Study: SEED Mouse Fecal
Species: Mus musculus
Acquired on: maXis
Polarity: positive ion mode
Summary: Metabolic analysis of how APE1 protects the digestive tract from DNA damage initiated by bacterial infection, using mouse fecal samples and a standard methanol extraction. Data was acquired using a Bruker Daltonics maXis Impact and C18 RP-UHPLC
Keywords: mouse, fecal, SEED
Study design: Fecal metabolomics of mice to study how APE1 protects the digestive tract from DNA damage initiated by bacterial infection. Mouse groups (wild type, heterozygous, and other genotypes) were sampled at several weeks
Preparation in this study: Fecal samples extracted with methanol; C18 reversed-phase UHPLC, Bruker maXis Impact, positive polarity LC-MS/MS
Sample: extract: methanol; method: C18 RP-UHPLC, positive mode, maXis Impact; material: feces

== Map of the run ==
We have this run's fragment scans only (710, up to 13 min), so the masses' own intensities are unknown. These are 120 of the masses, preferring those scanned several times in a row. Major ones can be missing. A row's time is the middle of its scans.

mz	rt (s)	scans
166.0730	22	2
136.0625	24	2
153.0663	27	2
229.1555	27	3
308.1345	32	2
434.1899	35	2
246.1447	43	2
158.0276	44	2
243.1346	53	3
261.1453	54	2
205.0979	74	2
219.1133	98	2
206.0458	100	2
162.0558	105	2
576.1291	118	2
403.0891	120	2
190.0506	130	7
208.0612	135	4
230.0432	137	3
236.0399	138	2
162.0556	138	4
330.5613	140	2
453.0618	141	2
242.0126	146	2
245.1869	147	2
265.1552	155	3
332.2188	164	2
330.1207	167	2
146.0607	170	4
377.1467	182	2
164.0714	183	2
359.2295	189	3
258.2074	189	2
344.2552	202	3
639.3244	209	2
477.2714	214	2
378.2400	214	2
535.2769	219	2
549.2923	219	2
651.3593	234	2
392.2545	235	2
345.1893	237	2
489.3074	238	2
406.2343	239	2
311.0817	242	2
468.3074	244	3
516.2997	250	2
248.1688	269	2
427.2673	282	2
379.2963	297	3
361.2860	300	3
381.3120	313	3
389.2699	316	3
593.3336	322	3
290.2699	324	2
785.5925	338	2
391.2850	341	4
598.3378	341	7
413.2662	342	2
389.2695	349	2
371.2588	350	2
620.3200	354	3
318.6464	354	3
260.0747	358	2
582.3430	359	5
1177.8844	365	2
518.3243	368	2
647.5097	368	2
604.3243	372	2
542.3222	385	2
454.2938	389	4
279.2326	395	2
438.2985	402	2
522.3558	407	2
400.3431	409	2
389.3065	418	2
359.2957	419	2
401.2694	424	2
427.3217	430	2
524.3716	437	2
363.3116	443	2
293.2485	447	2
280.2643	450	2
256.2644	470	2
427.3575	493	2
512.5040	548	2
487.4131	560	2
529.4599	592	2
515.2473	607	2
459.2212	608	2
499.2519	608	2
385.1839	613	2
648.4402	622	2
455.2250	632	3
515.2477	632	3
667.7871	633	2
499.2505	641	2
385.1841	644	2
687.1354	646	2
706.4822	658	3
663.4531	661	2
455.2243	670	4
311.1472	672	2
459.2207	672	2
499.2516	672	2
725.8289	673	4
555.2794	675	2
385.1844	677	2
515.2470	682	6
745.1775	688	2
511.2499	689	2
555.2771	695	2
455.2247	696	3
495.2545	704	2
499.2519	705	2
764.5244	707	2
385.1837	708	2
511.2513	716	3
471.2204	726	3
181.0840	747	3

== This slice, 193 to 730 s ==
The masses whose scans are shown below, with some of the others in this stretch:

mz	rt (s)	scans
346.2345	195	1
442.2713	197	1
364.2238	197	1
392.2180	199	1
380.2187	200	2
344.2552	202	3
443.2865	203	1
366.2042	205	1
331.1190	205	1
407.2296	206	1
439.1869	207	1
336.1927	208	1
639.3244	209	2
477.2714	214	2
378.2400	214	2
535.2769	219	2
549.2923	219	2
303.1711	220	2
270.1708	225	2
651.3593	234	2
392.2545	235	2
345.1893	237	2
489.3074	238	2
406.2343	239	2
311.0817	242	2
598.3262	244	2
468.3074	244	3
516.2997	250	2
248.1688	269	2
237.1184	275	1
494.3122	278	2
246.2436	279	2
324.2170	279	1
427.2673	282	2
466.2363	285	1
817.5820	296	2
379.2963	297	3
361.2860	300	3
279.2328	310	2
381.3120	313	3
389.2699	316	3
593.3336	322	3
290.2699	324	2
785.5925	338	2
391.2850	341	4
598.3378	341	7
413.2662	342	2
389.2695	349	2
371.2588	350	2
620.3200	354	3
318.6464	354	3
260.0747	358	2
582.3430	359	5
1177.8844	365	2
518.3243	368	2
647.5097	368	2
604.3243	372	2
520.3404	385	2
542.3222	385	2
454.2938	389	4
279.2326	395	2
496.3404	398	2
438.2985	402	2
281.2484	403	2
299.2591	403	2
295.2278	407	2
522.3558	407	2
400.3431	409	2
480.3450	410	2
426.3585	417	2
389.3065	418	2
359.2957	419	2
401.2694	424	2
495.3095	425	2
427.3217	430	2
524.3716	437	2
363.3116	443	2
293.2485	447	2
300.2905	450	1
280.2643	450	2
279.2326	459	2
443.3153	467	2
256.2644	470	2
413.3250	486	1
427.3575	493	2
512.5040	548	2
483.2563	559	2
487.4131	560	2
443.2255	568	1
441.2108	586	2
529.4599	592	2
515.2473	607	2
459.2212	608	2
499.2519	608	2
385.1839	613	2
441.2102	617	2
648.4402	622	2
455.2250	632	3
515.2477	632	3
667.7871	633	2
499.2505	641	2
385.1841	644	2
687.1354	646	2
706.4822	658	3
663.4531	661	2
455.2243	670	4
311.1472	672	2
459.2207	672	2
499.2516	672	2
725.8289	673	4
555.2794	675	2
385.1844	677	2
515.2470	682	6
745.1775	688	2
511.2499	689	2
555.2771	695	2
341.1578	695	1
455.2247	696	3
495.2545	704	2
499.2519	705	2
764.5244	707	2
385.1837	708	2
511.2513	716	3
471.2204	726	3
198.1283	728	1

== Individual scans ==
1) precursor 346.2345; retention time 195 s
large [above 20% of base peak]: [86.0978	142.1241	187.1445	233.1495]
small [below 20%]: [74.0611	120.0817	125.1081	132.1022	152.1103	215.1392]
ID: Tentatively Thr-Leu-Ile, CCC(C)C(NC(=O)C(CC(C)C)NC(=O)C(N)C(C)O)C(=O)O or a related isomer (C16H31N3O5, [M+H]+). Estimated probability 0.52. Likely class: Polypeptides.
Peak assignments:
  233.1495: C10H21N2O4+
  215.1392: C10H19N2O3+
  187.1445: C9H19N2O2+
  142.1241: C8H16NO+
  132.1022: C6H14NO2+
  125.1081: C7H13N2+
  120.0817: C8H10N+
  86.0978: C5H12N+
  74.0611: C3H8NO+

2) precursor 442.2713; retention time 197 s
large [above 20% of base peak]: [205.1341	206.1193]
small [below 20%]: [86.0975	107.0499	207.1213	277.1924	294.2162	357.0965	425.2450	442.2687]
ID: Likely formula C25H35N3O4 ([M+H]+, ion C25H36N3O4+). Estimated probability 0.82. Likely class: Phenols.
Peak assignments:
  442.2687: C25H36N3O4+ (precursor)
  425.2450: C25H33N2O4+
  277.1924: C16H25N2O2+
  206.1193: C12H16NO2+
  205.1341: C12H17N2O+
  107.0499: C7H7O+
  86.0975: C5H12N+
Possible structures for C25H35N3O4 [M+H]+ (probability):
  O=C(CCc1ccc(O)cc1)NCCCCNCCCNC(=O)CCc1ccc(O)cc1 (in silico) (9%)
  NCCCCN(CCCNC(=O)CCc1ccc(O)cc1)C(=O)CCc1ccc(O)cc1 (in silico) (8%)
  not listed (83%)

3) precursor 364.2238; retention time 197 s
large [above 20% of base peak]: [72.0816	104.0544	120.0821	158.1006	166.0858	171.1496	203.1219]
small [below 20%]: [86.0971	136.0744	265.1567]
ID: Likely formula C19H29N3O4 ([M+H]+, ion C19H30N3O4+). Estimated probability 0.77. Likely class: Polypeptides.
Peak assignments:
  265.1567: C14H21N2O3+
  171.1496: C9H19N2O+
  120.0821: C8H10N+
  86.0971: C5H12N+
  72.0816: C4H10N+

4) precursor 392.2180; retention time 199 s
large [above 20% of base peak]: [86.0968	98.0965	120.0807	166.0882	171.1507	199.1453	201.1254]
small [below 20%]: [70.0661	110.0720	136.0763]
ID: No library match. No confident formula. By mass alone: 171.1507 C9H19N2O+, 120.0807 C8H10N+, 98.0965 C6H12N+, 86.0968 C5H12N+, 70.0661 C4H8N+. Often a marker: 120.0807 (phenylalanine immonium), 86.0968 (leucine or isoleucine immonium), 70.0661 (proline immonium); isomers are possible.

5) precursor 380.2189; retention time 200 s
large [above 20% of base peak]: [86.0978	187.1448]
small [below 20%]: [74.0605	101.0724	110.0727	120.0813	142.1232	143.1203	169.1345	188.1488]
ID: Likely formula C19H29N3O5 ([M+H]+, ion C19H30N3O5+). Estimated probability 0.90. Likely class: Polypeptides.
Peak assignments:
  187.1448: C9H19N2O2+
  169.1345: C9H17N2O+
  142.1232: C8H16NO+
  120.0813: C8H10N+
  101.0724: C4H9N2O+
  86.0978: C5H12N+
  74.0605: C3H8NO+
Possible structures for C19H29N3O5 [M+H]+ (probability):
  Thr-Leu-Phe, CC(C)CC(NC(=O)C(N)C(C)O)C(=O)NC(Cc1ccccc1)C(=O)O (12%)
  Thr-Ile-Phe, CCC(C)C(NC(=O)C(N)C(C)O)C(=O)NC(Cc1ccccc1)C(=O)O (11%)
  not listed (77%)

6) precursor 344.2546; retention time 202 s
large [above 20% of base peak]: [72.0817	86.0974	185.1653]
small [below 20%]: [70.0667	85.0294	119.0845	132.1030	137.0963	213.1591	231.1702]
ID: Likely formula C17H33N3O4 ([M+H]+, ion C17H34N3O4+). Estimated probability 0.95. Likely class: Polypeptides.
Peak assignments:
  231.1702: C11H23N2O3+
  185.1653: C10H21N2O+
  137.0963: C9H13O+
  132.1030: C6H14NO2+
  86.0974: C5H12N+
  85.0294: C4H5O2+
  72.0817: C4H10N+
Possible structures for C17H33N3O4 [M+H]+ (probability):
  Val-Ile-Ile, CCC(C)C(NC(=O)C(NC(=O)C(N)C(C)C)C(C)CC)C(=O)O (6%)
  Val-Ile-Leu, CCC(C)C(NC(=O)C(N)C(C)C)C(=O)NC(CC(C)C)C(=O)O (4%)
  Val-Leu-Ile, CCC(C)C(NC(=O)C(CC(C)C)NC(=O)C(N)C(C)C)C(=O)O (3%)
  not listed (87%)

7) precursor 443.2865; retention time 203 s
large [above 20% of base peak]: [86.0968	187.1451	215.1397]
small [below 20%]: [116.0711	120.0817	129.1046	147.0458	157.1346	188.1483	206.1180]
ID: Ion formula probably C21H39N4O6+. Estimated probability 0.69.
Peak assignments:
  215.1397: C10H19N2O3+
  206.1180: C12H16NO2+
  187.1451: C9H19N2O2+
  157.1346: C8H17N2O+
  147.0458: C9H7O2+
  120.0817: C8H10N+
  116.0711: C5H10NO2+
  86.0968: C5H12N+

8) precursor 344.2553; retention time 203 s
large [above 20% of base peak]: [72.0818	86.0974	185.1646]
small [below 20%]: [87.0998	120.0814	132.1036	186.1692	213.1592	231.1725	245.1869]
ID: Likely formula C17H33N3O4 ([M+H]+, ion C17H34N3O4+). Estimated probability 0.97. Likely class: Polypeptides.
Peak assignments:
  245.1869: C12H25N2O3+
  185.1646: C10H21N2O+
  132.1036: C6H14NO2+
  86.0974: C5H12N+
  72.0818: C4H10N+
Possible structures for C17H33N3O4 [M+H]+ (probability):
  Val-Ile-Ile, CCC(C)C(NC(=O)C(NC(=O)C(N)C(C)C)C(C)CC)C(=O)O (6%)
  Val-Ile-Leu, CCC(C)C(NC(=O)C(N)C(C)C)C(=O)NC(CC(C)C)C(=O)O (4%)
  Val-Leu-Ile, CCC(C)C(NC(=O)C(CC(C)C)NC(=O)C(N)C(C)C)C(=O)O (3%)
  not listed (87%)

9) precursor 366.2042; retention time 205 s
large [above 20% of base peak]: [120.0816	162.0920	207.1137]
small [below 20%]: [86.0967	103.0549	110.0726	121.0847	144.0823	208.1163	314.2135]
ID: Likely formula C18H27N3O5 ([M+H]+, ion C18H28N3O5+). Estimated probability 0.97. Likely class: Polypeptides.
Peak assignments:
  207.1137: C11H15N2O2+
  162.0920: C10H12NO+
  144.0823: C10H10N+
  120.0816: C8H10N+
  110.0726: C5H8N3+
  103.0549: C8H7+
  86.0967: C5H12N+
Possible structures for C18H27N3O5 [M+H]+ (probability):
  Ser-Phe-Leu, CC(C)CC(NC(=O)C(Cc1ccccc1)NC(=O)C(N)CO)C(=O)O (23%)
  Ser-Phe-Ile, CCC(C)C(NC(=O)C(Cc1ccccc1)NC(=O)C(N)CO)C(=O)O (15%)
  not listed (62%)

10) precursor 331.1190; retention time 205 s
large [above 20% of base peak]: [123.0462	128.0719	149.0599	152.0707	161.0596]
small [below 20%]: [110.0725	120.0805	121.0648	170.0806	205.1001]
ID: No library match. No confident formula. By mass alone: 128.0719 C6H10NO2+.

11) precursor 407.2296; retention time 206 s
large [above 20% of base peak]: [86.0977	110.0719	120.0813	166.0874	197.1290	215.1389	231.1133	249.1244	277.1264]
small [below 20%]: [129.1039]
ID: Likely formula C20H30N4O5 ([M+H]+, ion C20H31N4O5+). Estimated probability 0.74.
Peak assignments:
  249.1244: C13H17N2O3+
  231.1133: C13H15N2O2+
  215.1389: C10H19N2O3+
  197.1290: C10H17N2O2+
  166.0874: C9H12NO2+
  129.1039: C6H13N2O+
  120.0813: C8H10N+
  110.0719: C5H8N3+
  86.0977: C5H12N+
Possible structures for C20H30N4O5 [M+H]+ (probability):
  Leu-Gln-Phe, CC(C)CC(N)C(=O)NC(CCC(N)=O)C(=O)NC(Cc1ccccc1)C(=O)O (11%)
  CC(C)CC(N)C(=O)NC(CCC(=O)O)C(=O)NC(Cc1ccccc1)C(N)=O (in silico) (5%)
  Gln-Leu-Phe, CC(C)CC(NC(=O)C(N)CCC(N)=O)C(=O)NC(Cc1ccccc1)C(=O)O (4%)
  not listed (80%)

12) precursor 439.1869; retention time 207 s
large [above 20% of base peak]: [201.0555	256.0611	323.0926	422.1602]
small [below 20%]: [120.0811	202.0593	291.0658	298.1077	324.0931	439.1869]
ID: Likely formula C24H26N2O6 ([M+H]+, ion C24H27N2O6+). Estimated probability 0.83.
Peak assignments:
  439.1869: C24H27N2O6+ (precursor)
  422.1602: C24H24NO6+
  323.0926: C19H15O5+
  298.1077: C17H16NO4+
  291.0658: C18H11O4+
  256.0611: C14H10NO4+
  201.0555: C12H9O3+
  120.0811: C8H10N+

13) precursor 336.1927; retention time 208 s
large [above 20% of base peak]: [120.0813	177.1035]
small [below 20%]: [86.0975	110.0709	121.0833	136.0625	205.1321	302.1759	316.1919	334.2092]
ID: Likely formula C17H25N3O4 ([M+H]+, ion C17H26N3O4+). Estimated probability 0.98.
Peak assignments:
  177.1035: C10H13N2O+
  120.0813: C8H10N+
  110.0709: C5H8N3+
  86.0975: C5H12N+
Possible structures for C17H25N3O4 [M+H]+ (probability):
  Gly-Phe-Leu, CC(C)CC(NC(=O)C(Cc1ccccc1)NC(=O)CN)C(=O)O (8%)
  Gly-Phe-Ile, CCC(C)C(NC(=O)C(Cc1ccccc1)NC(=O)CN)C(=O)O (7%)
  Phe-Gly-Leu, CC(C)CC(NC(=O)CNC(=O)C(N)Cc1ccccc1)C(=O)O (5%)
  Phe-Gly-Ile, CCC(C)C(NC(=O)CNC(=O)C(N)Cc1ccccc1)C(=O)O (4%)
  Gly-Leu-Phe, CC(C)CC(NC(=O)CN)C(=O)NC(Cc1ccccc1)C(=O)O (3%)
  not listed (73%)

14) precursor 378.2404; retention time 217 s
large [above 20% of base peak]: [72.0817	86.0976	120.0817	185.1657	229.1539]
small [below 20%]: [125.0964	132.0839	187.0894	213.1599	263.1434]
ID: Tentatively Val-Phe-Ile, CCC(C)C(NC(=O)C(Cc1ccccc1)NC(=O)C(N)C(C)C)C(=O)O or a related isomer (C20H31N3O4, [M+H]+). Estimated probability 0.51.
Peak assignments:
  263.1434: C19H19O+
  213.1599: C11H21N2O2+
  185.1657: C10H21N2O+
  125.0964: C8H13O+
  120.0817: C8H10N+
  86.0976: C5H12N+
  72.0817: C4H10N+

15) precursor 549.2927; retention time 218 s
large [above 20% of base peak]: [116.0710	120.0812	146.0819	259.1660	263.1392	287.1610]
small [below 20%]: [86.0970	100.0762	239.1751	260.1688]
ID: Ion formula probably C27H41N4O8+. Estimated probability 0.63.
Peak assignments:
  287.1610: C13H23N2O5+
  263.1392: C14H19N2O3+
  259.1660: C12H23N2O4+
  239.1751: C13H23N2O2+
  146.0819: C6H12NO3+
  120.0812: C8H10N+
  116.0710: C5H10NO2+
  100.0762: C5H10NO+
  86.0970: C5H12N+

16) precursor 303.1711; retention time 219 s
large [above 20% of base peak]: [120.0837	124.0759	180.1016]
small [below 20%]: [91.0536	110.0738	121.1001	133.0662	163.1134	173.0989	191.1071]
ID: Likely formula C17H22N2O3 ([M+H]+, ion C17H23N2O3+).

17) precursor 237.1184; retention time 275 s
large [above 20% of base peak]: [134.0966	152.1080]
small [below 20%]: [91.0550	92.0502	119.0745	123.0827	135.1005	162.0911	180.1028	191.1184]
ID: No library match. No confident formula. By mass alone: 134.0966 C9H12N+, 92.0502 C6H6N+.

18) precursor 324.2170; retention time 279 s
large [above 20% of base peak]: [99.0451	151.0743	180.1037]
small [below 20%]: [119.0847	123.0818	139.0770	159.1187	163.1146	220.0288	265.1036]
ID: Ion formula probably C18H30NO4+. Estimated probability 0.82.
Peak assignments:
  180.1037: C10H14NO2+
  159.1187: C12H15+
  139.0770: C8H11O2+
  123.0818: C8H11O+
  99.0451: C5H7O2+

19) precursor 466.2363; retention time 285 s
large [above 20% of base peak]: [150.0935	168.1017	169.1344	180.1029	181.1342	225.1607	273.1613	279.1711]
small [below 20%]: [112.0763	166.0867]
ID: Likely formula C23H35N3O5S ([M+H]+, ion C23H36N3O5S+). A better scan would help confirm this. Estimated probability 0.82.
Peak assignments:
  279.1711: C15H23N2O3+
  273.1613: C16H21N2O2+
  225.1607: C12H21N2O2+
  181.1342: C10H17N2O+
  180.1029: C10H14NO2+
  169.1344: C9H17N2O+
  168.1017: C9H14NO2+
  166.0867: C9H12NO2+
  112.0763: C6H10NO+

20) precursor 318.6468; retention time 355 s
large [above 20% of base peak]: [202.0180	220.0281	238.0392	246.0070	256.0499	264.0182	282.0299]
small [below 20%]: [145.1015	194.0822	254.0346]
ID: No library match. No confident formula.

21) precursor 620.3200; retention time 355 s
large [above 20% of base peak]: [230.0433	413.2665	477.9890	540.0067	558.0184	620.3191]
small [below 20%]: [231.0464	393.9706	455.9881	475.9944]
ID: Ion formula probably C34H47NNaO8+. Another ion of the same compound would help confirm this. Much of the strong signal is not assigned to this ion.

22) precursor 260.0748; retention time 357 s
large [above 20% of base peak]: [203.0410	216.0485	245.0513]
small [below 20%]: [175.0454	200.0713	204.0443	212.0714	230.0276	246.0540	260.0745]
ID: Likely formula C14H13NO2S ([M+H]+, ion C14H14NO2S+). Estimated probability 0.88.
Peak assignments:
  260.0745: C14H14NO2S+ (precursor)
  245.0513: C13H11NO2S+•
  230.0276: C12H8NO2S+
  216.0485: C12H10NOS+
  212.0714: C13H10NO2+
  203.0410: C11H9NOS+•
  200.0713: C12H10NO2+

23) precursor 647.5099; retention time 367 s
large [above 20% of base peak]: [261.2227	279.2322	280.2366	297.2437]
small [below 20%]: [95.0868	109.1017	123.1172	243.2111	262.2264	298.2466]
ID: Ion formula probably C36H71O9+. Estimated probability 0.57.
Peak assignments:
  297.2437: C18H33O3+
  279.2322: C18H31O2+
  261.2227: C18H29O+
  243.2111: C18H27+
  123.1172: C9H15+
  109.1017: C8H13+
  95.0868: C7H11+

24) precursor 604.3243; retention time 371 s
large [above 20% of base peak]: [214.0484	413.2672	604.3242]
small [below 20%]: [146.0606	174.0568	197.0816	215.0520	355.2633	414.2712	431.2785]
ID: Ion formula probably C34H47NNaO7+. Estimated probability 0.64.
Peak assignments:
  604.3242: C34H47NNaO7+ (precursor)
  413.2672: C24H38NaO4+
  214.0484: C10H9NNaO3+
Possible structures for C34H47NO7 [M+Na]+ (probability):
  CC(CCC(=O)O)C1CCC2C3C(O)CC4CC(OC(=O)CC5C(=O)Nc6ccccc65)CCC4(C)C3CC(O)C12C (in silico) (23%)
  not listed (77%)

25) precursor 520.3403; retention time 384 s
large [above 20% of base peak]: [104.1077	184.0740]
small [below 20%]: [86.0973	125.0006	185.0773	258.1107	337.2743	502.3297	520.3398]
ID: Level 3: LPC 18:2 | C26H50NO7P | [M+H]+. The chain is known only by its carbons and double bonds.
Peak assignments:
  520.3398: C26H51NO7P+ (precursor)
  502.3297: C26H49NO6P+
  184.0740: C5H15NO4P+
  125.0006: C2H6O4P+
  104.1077: C5H14NO+
  86.0973: C5H12N+

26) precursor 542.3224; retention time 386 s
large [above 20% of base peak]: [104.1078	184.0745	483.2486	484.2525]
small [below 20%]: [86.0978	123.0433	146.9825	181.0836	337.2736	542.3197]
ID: Comes out with scan 25, and the two masses fit one molecule, C26H50NO7P, as [M+H]+ there and [M+Na]+ here. Probably LPC 18:2, C26H50NO7P, as [M+Na]+. Estimated probability 0.78.
Peak assignments:
  483.2486: C23H41NaO7P+
  181.0836: C8H14NaO3+
  146.9825: C2H5NaO4P+
  123.0433: C5H8NaO2+
  104.1078: C5H14NO+
  86.0978: C5H12N+

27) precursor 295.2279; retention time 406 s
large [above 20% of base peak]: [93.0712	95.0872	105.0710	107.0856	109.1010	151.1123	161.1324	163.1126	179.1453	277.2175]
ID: Likely formula C18H30O3 ([M+H]+, ion C18H31O3+). Estimated probability 0.80.
Peak assignments:
  277.2175: C18H29O2+
  163.1126: C11H15O+
  161.1324: C12H17+
  151.1123: C10H15O+
  109.1010: C8H13+
  107.0856: C8H11+
  105.0710: C8H9+
  93.0712: C7H9+

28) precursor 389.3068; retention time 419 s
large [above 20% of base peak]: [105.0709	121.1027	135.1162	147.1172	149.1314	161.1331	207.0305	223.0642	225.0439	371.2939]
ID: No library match. No confident formula. By mass alone: 161.1331 C12H17+, 147.1172 C11H15+, 121.1027 C9H13+, 105.0709 C8H9+.

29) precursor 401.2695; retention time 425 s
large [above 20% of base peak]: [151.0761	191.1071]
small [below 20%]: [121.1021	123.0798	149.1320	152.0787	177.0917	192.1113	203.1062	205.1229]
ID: [M+H]+ of C25H36O4; best candidate, uncertain: 11'-carboxy-gamma-tocotrienol, CC(=CCCC1(C)CCc2cc(O)c(C)c(C)c2O1)CCC=C(C)CCC(=O)O. Estimated probability 0.57. Likely class: Prenol lipids.
Peak assignments:
  205.1229: C13H17O2+
  191.1071: C12H15O2+
  177.0917: C11H13O2+
  151.0761: C9H11O2+
Possible structures for C25H36O4 [M+H]+ (probability):
  11'-carboxy-gamma-tocotrienol, CC(=CCCC1(C)CCc2cc(O)c(C)c(C)c2O1)CCC=C(C)CCC(=O)O (57%)
  not listed (43%)

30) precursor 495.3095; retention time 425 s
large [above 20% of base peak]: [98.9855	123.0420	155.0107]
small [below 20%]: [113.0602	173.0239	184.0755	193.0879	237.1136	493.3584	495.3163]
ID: Likely formula C24H47O8P ([M+H]+, ion C24H48O8P+). Estimated probability 0.91. Likely class: Glycerophospholipids. A better scan would help confirm this.
Peak assignments:
  495.3163: C24H48O8P+ (precursor)
  237.1136: C13H17O4+
  193.0879: C11H13O3+
  155.0107: C3H8O5P+
  113.0602: C6H9O2+
  98.9855: H4O4P+

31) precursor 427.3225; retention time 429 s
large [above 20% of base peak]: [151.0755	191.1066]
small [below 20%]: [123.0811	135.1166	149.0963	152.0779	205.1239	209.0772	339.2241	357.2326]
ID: Ion formula probably C28H43O3+. Estimated probability 0.82. Likely class: Prenol lipids.
Peak assignments:
  205.1239: C13H17O2+
  191.1066: C12H15O2+
  151.0755: C9H11O2+
  149.0963: C10H13O+
  135.1166: C10H15+
  123.0811: C8H11O+
Possible structures for C28H42O3 [M+H]+ (probability):
  13'-Hydroxy-gamma-tocotrienol, CC(=CCCC(C)=CCCC(C)=CCCC1(C)CCc2cc(O)c(C)c(C)c2O1)CO (30%)
  not listed (70%)

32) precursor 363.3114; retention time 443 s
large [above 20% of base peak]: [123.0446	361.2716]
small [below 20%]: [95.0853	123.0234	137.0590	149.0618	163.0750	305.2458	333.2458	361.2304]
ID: Ion formula probably C20H43O5+. This spectrum alone may not be enough to confirm it.

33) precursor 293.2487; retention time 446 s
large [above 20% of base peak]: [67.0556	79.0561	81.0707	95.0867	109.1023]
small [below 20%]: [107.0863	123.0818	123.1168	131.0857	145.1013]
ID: A weak lead: FA 18:3 methyl ester, C19H32O2, [M+H]+. Estimated probability 0.81.
Peak assignments:
  145.1013: C11H13+
  131.0857: C10H11+
  123.1168: C9H15+
  123.0818: C8H11O+
  109.1023: C8H13+
  107.0863: C8H11+
  95.0867: C7H11+
  81.0707: C6H9+
  67.0556: C5H7+

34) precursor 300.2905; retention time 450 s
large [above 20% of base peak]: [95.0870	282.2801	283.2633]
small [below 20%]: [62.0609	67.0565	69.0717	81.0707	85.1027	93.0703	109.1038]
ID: Tentatively Palmitoylethanolamide, CCCCCCCCCCCCCCCC(=O)NCCO or a related isomer (C18H37NO2, [M+H]+). Estimated probability 0.63. Likely class: Organonitrogen compounds.
Peak assignments:
  283.2633: C18H35O2+
  282.2801: C18H36NO+
  95.0870: C7H11+
  93.0703: C7H9+
  81.0707: C6H9+
  62.0609: C2H8NO+

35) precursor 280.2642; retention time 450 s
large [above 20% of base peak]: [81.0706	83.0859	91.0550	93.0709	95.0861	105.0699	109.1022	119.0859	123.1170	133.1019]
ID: A weak lead: FA 18:2 amide, C18H33NO, [M+H]+. Estimated probability 0.65.
Peak assignments:
  133.1019: C10H13+
  123.1170: C9H15+
  119.0859: C9H11+
  109.1022: C8H13+
  105.0699: C8H9+
  95.0861: C7H11+
  93.0709: C7H9+
  91.0550: C7H7+
  83.0859: C6H11+
  81.0706: C6H9+

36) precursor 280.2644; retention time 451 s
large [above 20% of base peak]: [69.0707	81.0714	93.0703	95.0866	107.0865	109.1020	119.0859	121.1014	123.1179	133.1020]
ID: A weak lead: FA 18:2 amide, C18H33NO, [M+H]+. Estimated probability 0.65.
Peak assignments:
  133.1020: C10H13+
  123.1179: C9H15+
  121.1014: C9H13+
  119.0859: C9H11+
  109.1020: C8H13+
  107.0865: C8H11+
  95.0866: C7H11+
  93.0703: C7H9+
  81.0714: C6H9+
  69.0707: C5H9+

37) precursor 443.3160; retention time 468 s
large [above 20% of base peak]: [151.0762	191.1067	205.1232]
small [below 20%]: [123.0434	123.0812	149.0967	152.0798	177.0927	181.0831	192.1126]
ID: Tentatively CC(=CCCC1(C)CCc2c(C)c(O)cc(C)c2O1)CCC=C(C)CCCC(C)C(=O)O or a related isomer (C28H42O4, [M+H]+). Estimated probability 0.51. Likely class: Prenol lipids.
Peak assignments:
  205.1232: C13H17O2+
  191.1067: C12H15O2+
  177.0927: C11H13O2+
  151.0762: C9H11O2+
  149.0967: C10H13O+
  123.0812: C8H11O+
Possible structures for C28H42O4 [M+H]+ (probability):
  CC(=CCCC1(C)CCc2c(C)c(O)cc(C)c2O1)CCC=C(C)CCCC(C)C(=O)O (8%)
  COc1cc(C)c2c(c1)CCC(C)(CCC=C(C)CCC=C(C)CCCC(C)C(=O)O)O2 (8%)
  CC(=CCCC1(C)CCc2cc(O)c(C)c(C)c2O1)CCC=C(C)CCCC(C)C(=O)O (in silico) (7%)
  COC(=O)C(C)CCCC(C)=CCCC(C)=CCCC1(C)CCc2cc(O)cc(C)c2O1 (4%)
  not listed (73%)

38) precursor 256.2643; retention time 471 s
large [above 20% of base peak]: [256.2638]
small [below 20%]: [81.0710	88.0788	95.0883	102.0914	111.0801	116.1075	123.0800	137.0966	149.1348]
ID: Likely formula C16H33NO ([M+H]+, ion C16H34NO+).

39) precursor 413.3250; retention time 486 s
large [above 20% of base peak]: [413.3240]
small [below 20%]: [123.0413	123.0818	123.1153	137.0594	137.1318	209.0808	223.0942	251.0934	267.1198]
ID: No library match. No confident formula. By mass alone: 123.0818 C8H11O+.

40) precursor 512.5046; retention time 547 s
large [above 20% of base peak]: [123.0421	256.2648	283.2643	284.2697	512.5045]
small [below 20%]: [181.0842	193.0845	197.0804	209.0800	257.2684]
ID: Ion formula probably C32H66NO3+. Estimated probability 0.65.
Peak assignments:
  512.5045: C32H66NO3+ (precursor)
  283.2643: C18H35O2+
  256.2648: C16H34NO+

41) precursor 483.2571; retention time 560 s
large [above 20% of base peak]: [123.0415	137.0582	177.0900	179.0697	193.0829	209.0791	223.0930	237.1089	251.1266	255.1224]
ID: Ion formula probably C23H40NaO9+. A better scan would help confirm this. Estimated probability 0.69.
Peak assignments:
  251.1266: C12H20NaO4+
  209.0791: C9H14NaO4+
  179.0697: C8H12NaO3+
  177.0900: C9H14NaO2+
  137.0582: C6H10NaO2+
  123.0415: C5H8NaO2+

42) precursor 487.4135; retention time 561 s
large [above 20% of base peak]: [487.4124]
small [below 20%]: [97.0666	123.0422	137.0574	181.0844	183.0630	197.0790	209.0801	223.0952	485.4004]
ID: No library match. No confident formula.

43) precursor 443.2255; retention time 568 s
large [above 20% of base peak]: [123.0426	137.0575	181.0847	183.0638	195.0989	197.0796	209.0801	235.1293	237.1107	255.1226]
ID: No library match. No confident formula.

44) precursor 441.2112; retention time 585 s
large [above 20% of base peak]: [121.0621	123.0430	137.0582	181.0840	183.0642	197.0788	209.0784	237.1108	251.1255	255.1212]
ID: Likely formula C20H34O9 ([M+Na]+, ion C20H34NaO9+). Estimated probability 0.83.
Peak assignments:
  255.1212: C11H20NaO5+
  251.1255: C12H20NaO4+
  237.1108: C11H18NaO4+
  209.0784: C9H14NaO4+
  197.0788: C8H14NaO4+
  183.0642: C7H12NaO4+
  181.0840: C8H14NaO3+
  137.0582: C6H10NaO2+
  123.0430: C5H8NaO2+
  121.0621: C6H10NaO+

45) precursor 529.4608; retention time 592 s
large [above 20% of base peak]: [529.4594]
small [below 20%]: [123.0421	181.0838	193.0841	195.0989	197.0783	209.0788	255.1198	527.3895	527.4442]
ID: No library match. No confident formula.

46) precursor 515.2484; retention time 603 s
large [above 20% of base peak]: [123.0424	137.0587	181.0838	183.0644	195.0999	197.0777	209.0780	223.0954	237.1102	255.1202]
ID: Ion formula probably C21H35N6O9+. This spectrum alone may not be enough to confirm it. Estimated probability 0.65.
Peak assignments:
  223.0954: C8H11N6O2+
  197.0777: C5H13N2O6+
  195.0999: C7H11N6O+

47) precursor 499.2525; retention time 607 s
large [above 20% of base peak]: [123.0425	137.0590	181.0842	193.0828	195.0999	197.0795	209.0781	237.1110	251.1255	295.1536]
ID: Ion formula probably C23H40NaO10+. A better scan would help confirm this. Estimated probability 0.72.
Peak assignments:
  251.1255: C12H20NaO4+
  237.1110: C11H18NaO4+
  209.0781: C9H14NaO4+
  197.0795: C8H14NaO4+
  195.0999: C9H16NaO3+
  181.0842: C8H14NaO3+
  137.0590: C6H10NaO2+
  123.0425: C5H8NaO2+

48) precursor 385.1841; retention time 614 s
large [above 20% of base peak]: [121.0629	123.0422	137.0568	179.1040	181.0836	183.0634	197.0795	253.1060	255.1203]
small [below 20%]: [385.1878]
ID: Ion formula probably C17H30NaO8+. Estimated probability 0.60.
Peak assignments:
  385.1878: C17H30NaO8+ (precursor)
  255.1203: C11H20NaO5+
  253.1060: C11H18NaO5+
  197.0795: C8H14NaO4+
  183.0634: C7H12NaO4+
  181.0836: C8H14NaO3+
  123.0422: C5H8NaO2+
  121.0629: C6H10NaO+

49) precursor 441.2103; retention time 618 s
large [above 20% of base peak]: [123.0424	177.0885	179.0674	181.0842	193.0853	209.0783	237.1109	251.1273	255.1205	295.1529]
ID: Likely formula C20H34O9 ([M+Na]+, ion C20H34NaO9+). A better scan would help confirm this. Estimated probability 0.81.
Peak assignments:
  295.1529: C14H24NaO5+
  255.1205: C11H20NaO5+
  251.1273: C12H20NaO4+
  237.1109: C11H18NaO4+
  209.0783: C9H14NaO4+
  193.0853: C9H14NaO3+
  181.0842: C8H14NaO3+
  177.0885: C9H14NaO2+
  123.0424: C5H8NaO2+

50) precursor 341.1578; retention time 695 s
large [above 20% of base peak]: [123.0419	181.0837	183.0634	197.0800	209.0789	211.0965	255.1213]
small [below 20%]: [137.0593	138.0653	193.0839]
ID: Ion formula probably C15H26NaO7+. This spectrum alone may not be enough to confirm it. Estimated probability 0.69.
Peak assignments:
  255.1213: C11H20NaO5+
  209.0789: C9H14NaO4+
  197.0800: C8H14NaO4+
  193.0839: C9H14NaO3+
  183.0634: C7H12NaO4+
  181.0837: C8H14NaO3+
  123.0419: C5H8NaO2+

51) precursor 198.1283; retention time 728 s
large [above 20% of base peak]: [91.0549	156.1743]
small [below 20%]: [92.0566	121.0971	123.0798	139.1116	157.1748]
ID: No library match. Tentative formulas, best first: C14H16N+ 0.44. By mass alone: 121.0971 C4H13N2O2+, 91.0549 C7H7+. Often a marker: 91.0549 (benzyl or tropylium); isomers are possible.

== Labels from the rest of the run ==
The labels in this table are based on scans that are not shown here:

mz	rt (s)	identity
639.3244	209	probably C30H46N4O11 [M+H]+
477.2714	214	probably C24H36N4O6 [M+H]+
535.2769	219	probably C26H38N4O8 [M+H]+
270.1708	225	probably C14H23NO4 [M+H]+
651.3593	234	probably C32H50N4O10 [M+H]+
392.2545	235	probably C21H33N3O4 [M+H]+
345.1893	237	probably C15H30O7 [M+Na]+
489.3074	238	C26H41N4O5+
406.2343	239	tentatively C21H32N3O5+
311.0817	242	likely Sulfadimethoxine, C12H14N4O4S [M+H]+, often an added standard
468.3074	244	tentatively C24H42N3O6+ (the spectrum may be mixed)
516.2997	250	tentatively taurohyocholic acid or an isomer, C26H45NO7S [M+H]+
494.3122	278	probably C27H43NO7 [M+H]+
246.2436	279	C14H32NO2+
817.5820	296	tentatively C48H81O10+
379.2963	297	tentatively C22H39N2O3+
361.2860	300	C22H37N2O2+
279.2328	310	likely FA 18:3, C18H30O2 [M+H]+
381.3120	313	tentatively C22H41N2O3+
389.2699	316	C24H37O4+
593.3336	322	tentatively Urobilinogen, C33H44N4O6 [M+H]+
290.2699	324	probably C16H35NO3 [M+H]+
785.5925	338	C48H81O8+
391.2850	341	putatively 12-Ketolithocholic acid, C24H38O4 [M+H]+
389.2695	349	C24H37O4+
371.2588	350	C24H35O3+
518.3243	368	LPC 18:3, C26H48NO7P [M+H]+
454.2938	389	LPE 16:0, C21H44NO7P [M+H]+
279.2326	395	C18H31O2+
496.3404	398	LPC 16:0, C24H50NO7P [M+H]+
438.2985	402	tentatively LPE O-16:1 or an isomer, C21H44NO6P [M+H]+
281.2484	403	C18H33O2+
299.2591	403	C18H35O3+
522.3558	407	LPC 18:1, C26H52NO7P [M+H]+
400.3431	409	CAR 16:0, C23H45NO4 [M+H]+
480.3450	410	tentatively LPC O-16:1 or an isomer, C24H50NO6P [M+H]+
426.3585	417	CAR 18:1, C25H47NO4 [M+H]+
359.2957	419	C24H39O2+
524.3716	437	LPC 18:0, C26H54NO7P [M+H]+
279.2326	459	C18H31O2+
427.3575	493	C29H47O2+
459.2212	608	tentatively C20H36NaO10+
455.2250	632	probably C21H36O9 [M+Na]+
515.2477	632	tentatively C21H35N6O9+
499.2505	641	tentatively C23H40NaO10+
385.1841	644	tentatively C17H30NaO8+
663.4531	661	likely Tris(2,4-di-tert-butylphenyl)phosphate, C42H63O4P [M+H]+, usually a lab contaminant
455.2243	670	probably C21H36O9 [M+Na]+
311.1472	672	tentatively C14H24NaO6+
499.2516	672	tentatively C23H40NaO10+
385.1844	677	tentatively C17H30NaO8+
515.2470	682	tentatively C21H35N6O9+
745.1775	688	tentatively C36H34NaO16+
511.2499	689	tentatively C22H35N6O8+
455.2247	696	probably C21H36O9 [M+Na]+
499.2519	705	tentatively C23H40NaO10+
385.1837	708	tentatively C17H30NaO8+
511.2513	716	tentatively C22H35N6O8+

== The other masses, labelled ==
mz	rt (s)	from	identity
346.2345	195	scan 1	tentatively Thr-Leu-Ile or an isomer, C16H31N3O5 [M+H]+
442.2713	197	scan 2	probably C25H35N3O4 [M+H]+
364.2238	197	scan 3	probably C19H29N3O4 [M+H]+
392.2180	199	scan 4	unassigned
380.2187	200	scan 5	probably C19H29N3O5 [M+H]+
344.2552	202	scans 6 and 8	probably C17H33N3O4 [M+H]+
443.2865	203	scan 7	tentatively C21H39N4O6+
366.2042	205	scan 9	probably C18H27N3O5 [M+H]+
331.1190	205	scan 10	unassigned
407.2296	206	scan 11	probably C20H30N4O5 [M+H]+
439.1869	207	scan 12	probably C24H26N2O6 [M+H]+
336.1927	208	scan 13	probably C17H25N3O4 [M+H]+
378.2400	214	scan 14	tentatively Val-Phe-Ile or an isomer, C20H31N3O4 [M+H]+
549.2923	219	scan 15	tentatively C27H41N4O8+
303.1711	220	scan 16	probably C17H22N2O3 [M+H]+
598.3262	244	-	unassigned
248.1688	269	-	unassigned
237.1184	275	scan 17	unassigned
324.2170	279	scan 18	tentatively C18H30NO4+
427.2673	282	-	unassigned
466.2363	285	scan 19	probably C23H35N3O5S [M+H]+
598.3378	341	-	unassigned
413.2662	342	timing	probably [M+Na]+ of the molecule that gives 391.2850 (putatively 12-Ketolithocholic acid)
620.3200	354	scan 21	tentatively C34H47NNaO8+ (the spectrum may be mixed)
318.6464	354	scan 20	unassigned
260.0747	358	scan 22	probably C14H13NO2S [M+H]+
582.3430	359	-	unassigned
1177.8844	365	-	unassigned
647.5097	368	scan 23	tentatively C36H71O9+
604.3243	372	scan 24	tentatively C34H47NNaO7+
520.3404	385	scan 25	LPC 18:2, C26H50NO7P [M+H]+
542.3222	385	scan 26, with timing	probably [M+Na]+ of the molecule that gives 520.3404 (LPC 18:2)
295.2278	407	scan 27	probably C18H30O3 [M+H]+
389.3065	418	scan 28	unassigned
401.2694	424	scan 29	tentatively 11'-carboxy-gamma-tocotrienol, C25H36O4 [M+H]+
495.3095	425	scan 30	probably C24H47O8P [M+H]+
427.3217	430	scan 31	tentatively C28H43O3+
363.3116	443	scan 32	tentatively C20H43O5+
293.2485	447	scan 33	tentatively FA 18:3 methyl ester, C19H32O2 [M+H]+
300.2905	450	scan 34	tentatively Palmitoylethanolamide or an isomer, C18H37NO2 [M+H]+
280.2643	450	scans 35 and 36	tentatively FA 18:2 amide, C18H33NO [M+H]+
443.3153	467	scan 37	tentatively CC(=CCCC1(C)CCc2c(C)c(O)cc(C)c2O1)CCC=C(C)CCCC(C)C(=O)O or an isomer, C28H42O4 [M+H]+
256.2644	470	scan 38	probably C16H33NO [M+H]+
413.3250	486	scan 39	unassigned
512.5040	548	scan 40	tentatively C32H66NO3+
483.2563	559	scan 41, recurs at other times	tentatively C23H40NaO9+ (perhaps background, or a peak's tail)
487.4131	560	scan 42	unassigned
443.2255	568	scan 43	unassigned
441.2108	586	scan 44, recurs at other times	probably C20H34O9 [M+Na]+ (perhaps background, or a peak's tail)
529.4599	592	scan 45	unassigned
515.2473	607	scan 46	tentatively C21H35N6O9+
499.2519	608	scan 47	tentatively C23H40NaO10+
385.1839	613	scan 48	tentatively C17H30NaO8+
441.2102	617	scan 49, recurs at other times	probably C20H34O9 [M+Na]+ (perhaps background, or a peak's tail)
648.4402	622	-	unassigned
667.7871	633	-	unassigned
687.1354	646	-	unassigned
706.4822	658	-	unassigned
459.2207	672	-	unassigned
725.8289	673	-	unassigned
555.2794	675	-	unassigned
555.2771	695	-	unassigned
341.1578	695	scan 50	tentatively C15H26NaO7+
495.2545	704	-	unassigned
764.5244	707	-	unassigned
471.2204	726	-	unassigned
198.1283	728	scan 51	unassigned

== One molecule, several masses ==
- At 341 s, 2 masses probably come from one molecule, putatively 12-Ketolithocholic acid (C24H38O4): 391.2850 [M+H]+ and 413.2662 [M+Na]+.
- At 385 s, 2 masses probably come from one molecule, LPC 18:2 (C26H50NO7P): 520.3404 [M+H]+ and 542.3222 [M+Na]+.